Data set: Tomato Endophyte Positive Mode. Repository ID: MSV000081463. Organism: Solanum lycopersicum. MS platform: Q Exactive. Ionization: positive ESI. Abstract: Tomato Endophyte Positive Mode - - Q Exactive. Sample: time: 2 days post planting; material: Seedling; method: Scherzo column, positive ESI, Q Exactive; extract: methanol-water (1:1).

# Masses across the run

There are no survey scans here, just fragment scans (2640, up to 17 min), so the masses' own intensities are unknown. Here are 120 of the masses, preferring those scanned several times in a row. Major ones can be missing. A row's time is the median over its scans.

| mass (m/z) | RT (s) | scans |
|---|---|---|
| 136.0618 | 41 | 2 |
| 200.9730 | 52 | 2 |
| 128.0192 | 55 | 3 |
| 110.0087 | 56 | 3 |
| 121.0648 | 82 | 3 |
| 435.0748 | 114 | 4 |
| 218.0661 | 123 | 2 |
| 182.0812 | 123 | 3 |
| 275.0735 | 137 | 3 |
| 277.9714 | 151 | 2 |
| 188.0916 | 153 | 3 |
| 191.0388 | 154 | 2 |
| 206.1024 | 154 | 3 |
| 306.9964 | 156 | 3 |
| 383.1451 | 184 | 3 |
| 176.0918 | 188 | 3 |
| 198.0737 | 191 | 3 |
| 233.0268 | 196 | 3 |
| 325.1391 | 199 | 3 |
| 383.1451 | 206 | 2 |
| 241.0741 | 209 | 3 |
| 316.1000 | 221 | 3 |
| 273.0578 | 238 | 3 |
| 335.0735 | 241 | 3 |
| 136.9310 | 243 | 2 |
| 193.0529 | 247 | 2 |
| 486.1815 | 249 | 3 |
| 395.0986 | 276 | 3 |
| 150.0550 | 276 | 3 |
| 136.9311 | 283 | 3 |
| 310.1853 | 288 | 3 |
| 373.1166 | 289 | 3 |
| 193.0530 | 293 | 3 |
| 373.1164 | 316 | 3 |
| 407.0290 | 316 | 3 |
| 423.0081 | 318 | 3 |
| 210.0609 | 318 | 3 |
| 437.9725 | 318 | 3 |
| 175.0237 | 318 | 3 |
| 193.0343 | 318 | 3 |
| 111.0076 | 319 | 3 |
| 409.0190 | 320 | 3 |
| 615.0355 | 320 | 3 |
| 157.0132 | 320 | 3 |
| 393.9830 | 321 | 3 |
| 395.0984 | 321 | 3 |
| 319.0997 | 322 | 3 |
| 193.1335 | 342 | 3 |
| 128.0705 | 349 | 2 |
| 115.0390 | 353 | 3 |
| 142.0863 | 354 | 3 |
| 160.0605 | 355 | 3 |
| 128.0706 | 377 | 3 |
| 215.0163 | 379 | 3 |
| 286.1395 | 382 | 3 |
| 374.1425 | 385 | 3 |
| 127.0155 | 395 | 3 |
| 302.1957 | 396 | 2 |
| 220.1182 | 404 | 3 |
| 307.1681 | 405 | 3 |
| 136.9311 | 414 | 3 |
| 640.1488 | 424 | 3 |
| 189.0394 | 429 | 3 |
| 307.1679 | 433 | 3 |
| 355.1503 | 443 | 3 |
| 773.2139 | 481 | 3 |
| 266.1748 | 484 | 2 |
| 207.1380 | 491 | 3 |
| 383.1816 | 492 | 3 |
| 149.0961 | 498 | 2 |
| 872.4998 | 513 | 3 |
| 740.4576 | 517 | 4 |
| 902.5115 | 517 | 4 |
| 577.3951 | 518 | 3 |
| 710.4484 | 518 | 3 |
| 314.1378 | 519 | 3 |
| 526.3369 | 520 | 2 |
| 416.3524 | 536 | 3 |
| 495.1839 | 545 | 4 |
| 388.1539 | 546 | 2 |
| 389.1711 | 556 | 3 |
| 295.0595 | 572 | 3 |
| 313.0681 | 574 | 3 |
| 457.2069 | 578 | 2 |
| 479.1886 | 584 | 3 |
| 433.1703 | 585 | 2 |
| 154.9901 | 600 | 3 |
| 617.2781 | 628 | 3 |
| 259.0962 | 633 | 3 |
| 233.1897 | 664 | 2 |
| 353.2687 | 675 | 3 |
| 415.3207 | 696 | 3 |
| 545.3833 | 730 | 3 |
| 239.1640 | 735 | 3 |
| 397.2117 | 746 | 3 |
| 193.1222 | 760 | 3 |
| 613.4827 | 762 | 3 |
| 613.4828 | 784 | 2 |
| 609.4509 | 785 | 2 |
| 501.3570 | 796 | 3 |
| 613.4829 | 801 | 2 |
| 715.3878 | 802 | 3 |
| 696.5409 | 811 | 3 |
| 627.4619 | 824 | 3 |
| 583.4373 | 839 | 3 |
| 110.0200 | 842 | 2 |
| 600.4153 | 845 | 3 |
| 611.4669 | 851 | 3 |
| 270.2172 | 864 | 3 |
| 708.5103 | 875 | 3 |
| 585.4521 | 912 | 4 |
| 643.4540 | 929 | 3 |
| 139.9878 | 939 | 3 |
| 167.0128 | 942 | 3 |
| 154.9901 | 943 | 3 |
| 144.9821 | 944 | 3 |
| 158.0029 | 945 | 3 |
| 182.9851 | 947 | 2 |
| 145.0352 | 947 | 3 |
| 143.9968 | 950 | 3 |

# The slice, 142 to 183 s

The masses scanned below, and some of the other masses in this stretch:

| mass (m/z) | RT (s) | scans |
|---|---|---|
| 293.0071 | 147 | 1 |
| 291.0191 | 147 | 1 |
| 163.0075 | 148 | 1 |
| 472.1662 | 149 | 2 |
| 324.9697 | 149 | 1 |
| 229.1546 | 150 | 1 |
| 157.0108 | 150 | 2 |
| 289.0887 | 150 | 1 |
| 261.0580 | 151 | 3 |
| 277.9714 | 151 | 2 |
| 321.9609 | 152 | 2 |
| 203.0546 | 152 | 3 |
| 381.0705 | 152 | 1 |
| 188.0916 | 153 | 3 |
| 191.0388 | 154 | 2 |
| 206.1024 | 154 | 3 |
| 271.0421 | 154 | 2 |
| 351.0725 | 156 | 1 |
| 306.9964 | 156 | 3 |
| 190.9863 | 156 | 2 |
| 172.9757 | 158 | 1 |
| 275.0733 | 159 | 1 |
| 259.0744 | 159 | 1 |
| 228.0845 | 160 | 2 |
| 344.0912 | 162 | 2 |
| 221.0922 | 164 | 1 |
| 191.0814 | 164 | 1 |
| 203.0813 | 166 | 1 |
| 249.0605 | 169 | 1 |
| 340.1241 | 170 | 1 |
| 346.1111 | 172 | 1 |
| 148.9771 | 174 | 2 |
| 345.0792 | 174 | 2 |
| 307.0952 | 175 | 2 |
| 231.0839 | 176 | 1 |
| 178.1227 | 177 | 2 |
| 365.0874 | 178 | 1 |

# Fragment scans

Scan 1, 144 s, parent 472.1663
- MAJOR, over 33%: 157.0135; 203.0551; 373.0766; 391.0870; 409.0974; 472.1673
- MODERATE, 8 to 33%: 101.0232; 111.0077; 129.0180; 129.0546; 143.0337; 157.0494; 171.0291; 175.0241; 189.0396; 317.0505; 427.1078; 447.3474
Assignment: C17H30NO14+; most likely C17H26O14 as [M+NH4]+. No structure assigned. (p = 0.85).
Peak formulas, by exact mass:
  101.0232: C4H5O3+
  111.0077: C5H3O3+
  129.0180: C5H5O4+
  129.0546: C6H9O3+
  143.0337: C6H7O4+
  157.0135: C6H5O5+
  157.0494: C7H9O4+
  171.0291: C7H7O5+
  175.0241: C6H7O6+
  189.0396: C7H9O6+
  203.0551: C8H11O6+
  373.0766: C15H17O11+
  391.0870: C15H19O12+
  409.0974: C15H21O13+
  427.1078: C15H23O14+
  472.1673: C17H30NO14+ (precursor)

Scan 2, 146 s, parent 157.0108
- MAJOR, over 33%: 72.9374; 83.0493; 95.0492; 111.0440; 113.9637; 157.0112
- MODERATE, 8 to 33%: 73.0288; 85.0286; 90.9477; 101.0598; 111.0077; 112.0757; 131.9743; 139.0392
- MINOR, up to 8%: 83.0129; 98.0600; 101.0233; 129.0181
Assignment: Ion formula probably C4H6NaO5+. This scan alone may not settle the call. Some main peaks are unassigned, so the spectrum may be mixed.

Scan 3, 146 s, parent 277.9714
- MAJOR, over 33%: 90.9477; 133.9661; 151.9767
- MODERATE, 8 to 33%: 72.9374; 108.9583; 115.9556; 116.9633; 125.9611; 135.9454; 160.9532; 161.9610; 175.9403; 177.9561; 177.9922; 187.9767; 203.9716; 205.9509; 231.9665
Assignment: Reads as inorganic or metal-containing ion. (p = 0.80)

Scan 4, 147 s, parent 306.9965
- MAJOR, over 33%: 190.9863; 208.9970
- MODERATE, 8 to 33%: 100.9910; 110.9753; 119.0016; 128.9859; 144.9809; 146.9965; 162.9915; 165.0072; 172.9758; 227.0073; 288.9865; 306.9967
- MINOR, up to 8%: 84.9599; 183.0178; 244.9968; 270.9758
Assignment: Likely calcium adduct ion: CaC8H11O10+. (p = 0.92)

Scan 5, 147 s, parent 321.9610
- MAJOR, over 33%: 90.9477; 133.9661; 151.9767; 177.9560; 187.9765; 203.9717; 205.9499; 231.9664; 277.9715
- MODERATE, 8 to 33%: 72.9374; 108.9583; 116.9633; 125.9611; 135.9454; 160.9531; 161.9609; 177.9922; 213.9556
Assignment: Reads as inorganic or metal-containing ion. (p = 0.80)

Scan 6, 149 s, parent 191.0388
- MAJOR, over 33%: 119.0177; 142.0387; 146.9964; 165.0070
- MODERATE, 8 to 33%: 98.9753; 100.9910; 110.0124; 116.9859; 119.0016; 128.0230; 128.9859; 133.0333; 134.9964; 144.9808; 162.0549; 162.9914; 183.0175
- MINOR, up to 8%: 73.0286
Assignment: Small ions: 73.0286 C3H5O2+. No confident formula. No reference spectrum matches.

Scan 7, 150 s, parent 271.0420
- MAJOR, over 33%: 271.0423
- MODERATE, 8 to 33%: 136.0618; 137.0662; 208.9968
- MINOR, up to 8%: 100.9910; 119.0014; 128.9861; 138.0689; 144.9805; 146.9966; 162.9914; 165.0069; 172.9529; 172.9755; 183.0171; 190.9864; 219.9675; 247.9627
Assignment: Ion formula probably C9H12NaO8+. Another ion of the same compound would help confirm this.

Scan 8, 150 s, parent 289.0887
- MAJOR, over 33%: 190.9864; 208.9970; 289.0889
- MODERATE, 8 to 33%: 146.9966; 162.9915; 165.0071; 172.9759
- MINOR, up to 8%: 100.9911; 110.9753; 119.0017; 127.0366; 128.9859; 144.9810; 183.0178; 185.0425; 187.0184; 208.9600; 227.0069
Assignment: Ion formula probably C10H18NaO8+. This scan alone may not settle the call.

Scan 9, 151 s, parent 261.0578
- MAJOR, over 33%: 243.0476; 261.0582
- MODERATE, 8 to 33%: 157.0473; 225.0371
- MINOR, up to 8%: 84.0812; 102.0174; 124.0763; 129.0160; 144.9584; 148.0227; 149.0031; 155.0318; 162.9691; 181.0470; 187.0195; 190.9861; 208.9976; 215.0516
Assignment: C8H14NaO8+; most likely C8H14O8 as [M+Na]+. No structure assigned. (p = 0.96).
Ranked candidates for C8H14O8 [M+Na]+:
  3-Deoxy-manno-oct-2-ulosonic acid, O=C(O)C1(O)CC(O)C(O)C(C(O)CO)O1: 0.29
  O=C(O)C1(O)CC(O)C(C(O)C(O)CO)O1: 0.04
  CC(O)C(O)C(O)C(O)C(O)C(=O)C(=O)O (in silico): 0.03
  not listed: 0.64
Peak formulas, by exact mass:
  155.0318: C5H8NaO4+
  157.0473: C5H10NaO4+
  181.0470: C7H10NaO4+
  243.0476: C8H12NaO7+
  261.0582: C8H14NaO8+ (precursor)

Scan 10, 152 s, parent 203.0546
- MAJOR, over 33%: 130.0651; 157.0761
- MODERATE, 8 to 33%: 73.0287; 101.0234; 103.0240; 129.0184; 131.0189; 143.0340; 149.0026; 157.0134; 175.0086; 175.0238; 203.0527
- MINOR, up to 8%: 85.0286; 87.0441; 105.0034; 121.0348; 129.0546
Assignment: Ion formula probably C8H11O6+. May be an in-source fragment.

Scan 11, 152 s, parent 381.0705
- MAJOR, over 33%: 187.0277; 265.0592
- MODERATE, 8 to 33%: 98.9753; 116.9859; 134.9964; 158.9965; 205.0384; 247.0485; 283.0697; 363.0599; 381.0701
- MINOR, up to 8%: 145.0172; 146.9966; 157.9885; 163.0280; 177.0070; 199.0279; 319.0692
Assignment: Mass differences fit H2O to 363.0599, C6H8O6 to 205.0384. Formula candidates: C11H17N4O9S+, score 0.37. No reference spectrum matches.

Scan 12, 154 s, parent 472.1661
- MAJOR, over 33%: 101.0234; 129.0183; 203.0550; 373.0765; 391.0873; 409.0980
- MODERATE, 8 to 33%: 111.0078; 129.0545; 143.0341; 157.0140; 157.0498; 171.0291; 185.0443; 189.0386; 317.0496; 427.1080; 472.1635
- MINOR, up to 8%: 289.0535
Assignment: C17H30NO14+; most likely C17H26O14 as [M+NH4]+. No structure assigned. (p = 0.85).
Peak formulas, by exact mass:
  101.0234: C4H5O3+
  111.0078: C5H3O3+
  129.0183: C5H5O4+
  129.0545: C6H9O3+
  143.0341: C6H7O4+
  157.0140: C6H5O5+
  157.0498: C7H9O4+
  171.0291: C7H7O5+
  185.0443: C8H9O5+
  189.0386: C7H9O6+
  203.0550: C8H11O6+
  373.0765: C15H17O11+
  391.0873: C15H19O12+
  409.0980: C15H21O13+
  427.1080: C15H23O14+
  472.1635: C17H30NO14+ (precursor)

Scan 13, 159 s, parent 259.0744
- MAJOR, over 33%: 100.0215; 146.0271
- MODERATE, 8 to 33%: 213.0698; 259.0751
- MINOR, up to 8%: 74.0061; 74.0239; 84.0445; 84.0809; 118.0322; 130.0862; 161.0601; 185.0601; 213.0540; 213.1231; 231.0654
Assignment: The ion is C10H15N2O4S+. (p = 0.99).
Peak formulas, by exact mass:
  84.0809: C5H10N+
  100.0215: C4H6NS+
  146.0271: C5H8NO2S+
  213.0698: C9H13N2O2S+
  259.0751: C10H15N2O4S+ (precursor)

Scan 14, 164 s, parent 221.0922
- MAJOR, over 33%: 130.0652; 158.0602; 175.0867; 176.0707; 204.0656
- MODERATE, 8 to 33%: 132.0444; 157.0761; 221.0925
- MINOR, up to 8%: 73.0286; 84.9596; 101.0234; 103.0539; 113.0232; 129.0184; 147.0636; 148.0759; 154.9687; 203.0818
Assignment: Tentatively Oxindolylalanine, NC(CC1C(=O)Nc2ccccc21)C(=O)O (C11H12N2O3, [M+H]+). (p = 0.60).
Ranked candidates for C11H12N2O3 [M+H]+:
  Oxindolylalanine, NC(CC1C(=O)Nc2ccccc21)C(=O)O: 0.60
  2-amino-3-(5-hydroxy-1H-indol-4-yl)propanoic acid, NC(Cc1c(O)ccc2[nH]ccc12)C(=O)O: 0.04
  3-(4-oxo-2,3-dihydro-1H-quinazolin-2-yl)propanoic acid, O=C(O)CCC1NC(=O)c2ccccc2N1: 0.03
  not listed: 0.33
Peak formulas, by exact mass:
  113.0232: C5H5O3+
  130.0652: C9H8N+
  132.0444: C8H6NO+
  157.0761: C10H9N2+
  158.0602: C10H8NO+
  175.0867: C10H11N2O+
  176.0707: C10H10NO2+
  203.0818: C11H11N2O2+
  204.0656: C11H10NO3+
  221.0925: C11H13N2O3+ (precursor)

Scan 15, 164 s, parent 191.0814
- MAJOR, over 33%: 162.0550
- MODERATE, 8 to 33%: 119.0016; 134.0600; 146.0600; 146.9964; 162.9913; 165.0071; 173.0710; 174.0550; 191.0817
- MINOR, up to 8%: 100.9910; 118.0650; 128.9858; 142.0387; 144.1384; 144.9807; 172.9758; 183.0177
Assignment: Ion formula probably C10H11N2O2+. May be an in-source fragment. (p = 0.71).
Peak formulas, by exact mass:
  134.0600: C8H8NO+
  146.0600: C9H8NO+
  162.0550: C9H8NO2+
  173.0710: C10H9N2O+
  174.0550: C10H8NO2+
  191.0817: C10H11N2O2+ (precursor)

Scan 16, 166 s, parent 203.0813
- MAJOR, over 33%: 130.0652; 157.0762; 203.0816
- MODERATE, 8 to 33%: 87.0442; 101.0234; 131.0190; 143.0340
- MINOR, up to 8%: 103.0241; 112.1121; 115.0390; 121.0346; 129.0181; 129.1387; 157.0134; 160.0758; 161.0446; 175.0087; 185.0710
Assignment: Appears at about the same time as scan 14, and together they fit one molecule, C11H12N2O3, as [M+H]+ there and [M+H-H2O]+ here. That would make the ion C11H11N2O2+.
Peak formulas, by exact mass:
  87.0442: C4H7O2+
  130.0652: C9H8N+
  157.0762: C10H9N2+
  160.0758: C10H10NO+
  185.0710: C11H9N2O+
  203.0816: C11H11N2O2+ (precursor)

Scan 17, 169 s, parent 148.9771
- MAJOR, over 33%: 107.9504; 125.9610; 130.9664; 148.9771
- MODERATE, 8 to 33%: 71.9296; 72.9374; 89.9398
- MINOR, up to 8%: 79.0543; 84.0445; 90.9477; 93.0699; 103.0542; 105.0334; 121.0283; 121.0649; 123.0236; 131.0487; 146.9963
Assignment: Likely iron adduct ion: FeC2H7NO3+. (p = 0.97)

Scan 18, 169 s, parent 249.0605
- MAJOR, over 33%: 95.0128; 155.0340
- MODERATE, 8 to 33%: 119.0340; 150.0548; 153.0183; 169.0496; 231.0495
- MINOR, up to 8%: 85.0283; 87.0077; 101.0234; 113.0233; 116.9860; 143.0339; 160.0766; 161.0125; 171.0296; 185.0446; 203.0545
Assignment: The ion is C9H13O8+. (p = 0.97).
Peak formulas, by exact mass:
  85.0283: C4H5O2+
  95.0128: C5H3O2+
  101.0234: C4H5O3+
  113.0233: C5H5O3+
  119.0340: C4H7O4+
  143.0339: C6H7O4+
  153.0183: C7H5O4+
  155.0340: C7H7O4+
  169.0496: C8H9O4+
  171.0296: C7H7O5+
  185.0446: C8H9O5+
  203.0545: C8H11O6+
  231.0495: C9H11O7+

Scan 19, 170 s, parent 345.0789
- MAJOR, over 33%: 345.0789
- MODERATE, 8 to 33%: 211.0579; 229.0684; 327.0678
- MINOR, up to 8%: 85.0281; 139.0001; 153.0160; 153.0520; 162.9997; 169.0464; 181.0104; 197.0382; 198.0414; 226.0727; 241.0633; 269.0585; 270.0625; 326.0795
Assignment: C12H18NaO10+; most likely C12H18O10 as [M+Na]+. No structure assigned. (p = 0.97).
Ranked candidates for C12H18O10 [M+Na]+:
  Lepidimoic acid, CC1OC(O)C(OC2OC(C(=O)O)=CC(O)C2O)C(O)C1O: 0.37
  CC(O)C(O)C(O)C(C=O)OC1OC(C(=O)O)=CC(O)C1O: 0.14
  CC(O)C1OC(O)C(OC2OC(C(=O)O)=CC(O)C2O)C1O: 0.04
  not listed: 0.45
Peak formulas, by exact mass:
  139.0001: C4H4NaO4+
  153.0160: C5H6NaO4+
  153.0520: C6H10NaO3+
  211.0579: C8H12NaO5+
  229.0684: C8H14NaO6+
  327.0678: C12H16NaO9+
  345.0789: C12H18NaO10+ (precursor)

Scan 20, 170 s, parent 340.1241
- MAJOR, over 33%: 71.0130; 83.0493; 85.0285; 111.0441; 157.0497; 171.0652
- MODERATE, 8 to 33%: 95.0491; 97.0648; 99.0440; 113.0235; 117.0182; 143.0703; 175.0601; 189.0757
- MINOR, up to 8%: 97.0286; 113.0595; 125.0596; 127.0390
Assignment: Comes out with scan 19, and together they fit one molecule, C12H18O10, as [M+Na]+ there and [M+NH4]+ here. The ion is then C12H22NO10+.
Ranked candidates for C12H18O10 [M+NH4]+:
  Lepidimoic acid, CC1OC(O)C(OC2OC(C(=O)O)=CC(O)C2O)C(O)C1O: 0.17
  CC(O)C(O)C(O)C(C=O)OC1OC(C(=O)O)=CC(O)C1O: 0.03
  not listed: 0.80
Peak formulas, by exact mass:
  71.0130: C3H3O2+
  83.0493: C5H7O+
  85.0285: C4H5O2+
  95.0491: C6H7O+
  97.0286: C5H5O2+
  97.0648: C6H9O+
  99.0440: C5H7O2+
  111.0441: C6H7O2+
  113.0235: C5H5O3+
  113.0595: C6H9O2+
  117.0182: C4H5O4+
  125.0596: C7H9O2+
  127.0390: C6H7O3+
  143.0703: C7H11O3+
  157.0497: C7H9O4+
  171.0652: C8H11O4+
  175.0601: C7H11O5+
  189.0757: C8H13O5+

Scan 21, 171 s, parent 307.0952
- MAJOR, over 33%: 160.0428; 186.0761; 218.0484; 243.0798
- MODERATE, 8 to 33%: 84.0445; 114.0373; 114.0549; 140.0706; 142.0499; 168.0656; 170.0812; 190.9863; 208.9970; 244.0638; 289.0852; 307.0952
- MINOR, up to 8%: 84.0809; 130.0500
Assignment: Ion formula probably C11H19N2O6S+. (p = 0.52).
Peak formulas, by exact mass:
  84.0445: C4H6NO+
  84.0809: C5H10N+
  114.0373: C5H8NS+
  114.0549: C5H8NO2+
  130.0500: C5H8NO3+
  140.0706: C7H10NO2+
  142.0499: C6H8NO3+
  160.0428: C6H10NO2S+
  168.0656: C8H10NO3+
  170.0812: C8H12NO3+
  186.0761: C8H12NO4+
  218.0484: C8H12NO4S+
  243.0798: C10H15N2O3S+
  244.0638: C10H14NO4S+
  289.0852: C11H17N2O5S+
  307.0952: C11H19N2O6S+ (precursor)

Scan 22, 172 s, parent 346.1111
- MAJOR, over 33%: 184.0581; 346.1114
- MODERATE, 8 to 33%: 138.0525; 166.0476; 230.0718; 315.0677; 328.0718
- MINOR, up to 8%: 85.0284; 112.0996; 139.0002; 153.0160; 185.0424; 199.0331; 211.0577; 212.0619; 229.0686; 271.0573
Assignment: C12H21NNaO9+; most likely C12H21NO9 as [M+Na]+. No structure assigned. (p = 0.93).
Peak formulas, by exact mass:
  138.0525: C5H9NNaO2+
  153.0160: C5H6NaO4+
  166.0476: C6H9NNaO3+
  184.0581: C6H11NNaO4+
  229.0686: C8H14NaO6+
  315.0677: C11H16NaO9+
  346.1114: C12H21NNaO9+ (precursor)

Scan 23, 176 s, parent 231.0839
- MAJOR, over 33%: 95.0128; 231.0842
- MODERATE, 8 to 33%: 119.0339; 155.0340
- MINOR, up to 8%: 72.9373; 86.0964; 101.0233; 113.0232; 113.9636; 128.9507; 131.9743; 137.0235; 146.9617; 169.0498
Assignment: C8H16NaO6+; most likely C8H16O6 as [M+Na]+. No structure assigned. Another ion of the same compound would help confirm this. (p = 0.80).
Peak formulas, by exact mass:
  95.0128: C5H3O2+
  113.0232: C5H5O3+
  119.0339: C4H7O4+
  231.0842: C8H16NaO6+ (precursor)

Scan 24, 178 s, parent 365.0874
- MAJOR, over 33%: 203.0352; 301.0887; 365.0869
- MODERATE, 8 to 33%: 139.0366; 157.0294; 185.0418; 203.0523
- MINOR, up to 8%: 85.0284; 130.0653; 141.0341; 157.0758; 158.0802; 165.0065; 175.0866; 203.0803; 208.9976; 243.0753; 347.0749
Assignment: C12H22NaO9S+; most likely C12H22O9S as [M+Na]+. No structure assigned. (p = 0.97).
Ranked candidates for C12H22O9S [M+Na]+:
  C[S+]([O-])CCCC(OC1OC(CO)C(O)C(O)C1O)C(=O)O (in silico): 0.11
  not listed: 0.89
Peak formulas, by exact mass:
  139.0366: C5H8NaO3+
  203.0352: C6H12NaO4S+
  203.0523: C6H12NaO6+
  301.0887: C11H18NaO8+
  365.0869: C12H22NaO9S+ (precursor)

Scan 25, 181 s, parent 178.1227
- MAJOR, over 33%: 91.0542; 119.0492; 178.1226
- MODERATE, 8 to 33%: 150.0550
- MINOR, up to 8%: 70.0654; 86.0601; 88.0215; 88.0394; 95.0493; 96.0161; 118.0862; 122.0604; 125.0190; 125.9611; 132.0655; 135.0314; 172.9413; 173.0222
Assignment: The ion is C11H16NO+. (p = 1.00).
Ranked candidates for C11H16NO [M]+:
  [(E)-2-(4-hydroxyphenyl)ethenyl]-trimethylazanium, C[N+](C)(C)C=Cc1ccc(O)cc1: 0.12
  trimethyl(phenacyl)azanium, C[N+](C)(C)CC(=O)c1ccccc1: 0.10
  trimethyl-(4-methylbenzoyl)azanium, Cc1ccc(C(=O)[N+](C)(C)C)cc1: 0.06
  (2-formylphenyl)methyl-trimethylazanium, C[N+](C)(C)Cc1ccccc1C=O: 0.05
  not listed: 0.67
Peak formulas, by exact mass:
  91.0542: C7H7+
  119.0492: C8H7O+
  178.1226: C11H16NO+ (precursor)

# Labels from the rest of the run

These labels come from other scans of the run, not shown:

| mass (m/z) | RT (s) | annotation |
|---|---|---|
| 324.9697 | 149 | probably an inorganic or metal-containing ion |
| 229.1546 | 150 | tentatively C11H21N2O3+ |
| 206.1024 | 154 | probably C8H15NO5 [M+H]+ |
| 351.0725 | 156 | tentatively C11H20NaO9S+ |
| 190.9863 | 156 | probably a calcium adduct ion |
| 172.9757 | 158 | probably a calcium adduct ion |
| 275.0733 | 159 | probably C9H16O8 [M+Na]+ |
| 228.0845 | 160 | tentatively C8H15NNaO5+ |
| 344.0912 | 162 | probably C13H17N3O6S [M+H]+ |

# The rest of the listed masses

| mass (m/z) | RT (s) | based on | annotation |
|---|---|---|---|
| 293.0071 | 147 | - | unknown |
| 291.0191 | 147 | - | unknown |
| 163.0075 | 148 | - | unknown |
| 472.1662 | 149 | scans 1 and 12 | probably C17H26O14 [M+NH4]+ |
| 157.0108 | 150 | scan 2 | tentatively C4H6NaO5+ (the spectrum may be mixed) |
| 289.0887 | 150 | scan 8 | tentatively C10H18NaO8+ |
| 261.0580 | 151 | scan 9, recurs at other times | probably C8H14O8 [M+Na]+ (perhaps background, or a peak's tail) |
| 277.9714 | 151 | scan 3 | probably an inorganic or metal-containing ion |
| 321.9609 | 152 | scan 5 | probably an inorganic or metal-containing ion |
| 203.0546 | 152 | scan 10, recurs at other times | tentatively C8H11O6+ (perhaps background, or a peak's tail) |
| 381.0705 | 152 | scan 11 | unknown |
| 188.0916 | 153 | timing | probably [M+H-H2O]+ of the molecule that gives 206.1024 (C8H15NO5) |
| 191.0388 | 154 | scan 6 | unknown |
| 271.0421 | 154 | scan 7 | tentatively C9H12NaO8+ |
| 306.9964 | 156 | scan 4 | probably a calcium adduct ion |
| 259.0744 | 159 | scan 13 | C10H15N2O4S+ |
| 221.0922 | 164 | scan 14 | tentatively Oxindolylalanine, C11H12N2O3 [M+H]+ |
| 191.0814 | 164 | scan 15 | tentatively C10H11N2O2+ |
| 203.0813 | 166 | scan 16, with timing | probably [M+H-H2O]+ of the molecule that gives 221.0922 (tentatively Oxindolylalanine) |
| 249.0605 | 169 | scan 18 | C9H13O8+ |
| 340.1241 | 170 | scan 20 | probably C12H18O10 [M+NH4]+ |
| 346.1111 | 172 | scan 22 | probably C12H21NO9 [M+Na]+ |
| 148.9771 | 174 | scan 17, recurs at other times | probably an iron adduct ion (perhaps background, or a peak's tail) |
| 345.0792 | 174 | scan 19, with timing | probably [M+Na]+ of the molecule that gives 340.1241 (C12H18O10) |
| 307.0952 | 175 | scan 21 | tentatively C11H19N2O6S+ |
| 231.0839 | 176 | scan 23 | probably C8H16O6 [M+Na]+ |
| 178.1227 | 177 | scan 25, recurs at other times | C11H16NO+ (perhaps background, or a peak's tail) |
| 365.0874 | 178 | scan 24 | probably C12H22O9S [M+Na]+ |

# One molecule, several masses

- At 154 s, 2 masses probably come from one molecule, C8H15NO5: 206.1024 [M+H]+ and 188.0916 [M+H-H2O]+.
- At 164 s, 2 masses probably come from one molecule, tentatively Oxindolylalanine (C11H12N2O3): 221.0922 [M+H]+ and 203.0813 [M+H-H2O]+.
- At 170 s, 2 masses probably come from one molecule, C12H18O10: 340.1241 [M+NH4]+ and 345.0792 [M+Na]+.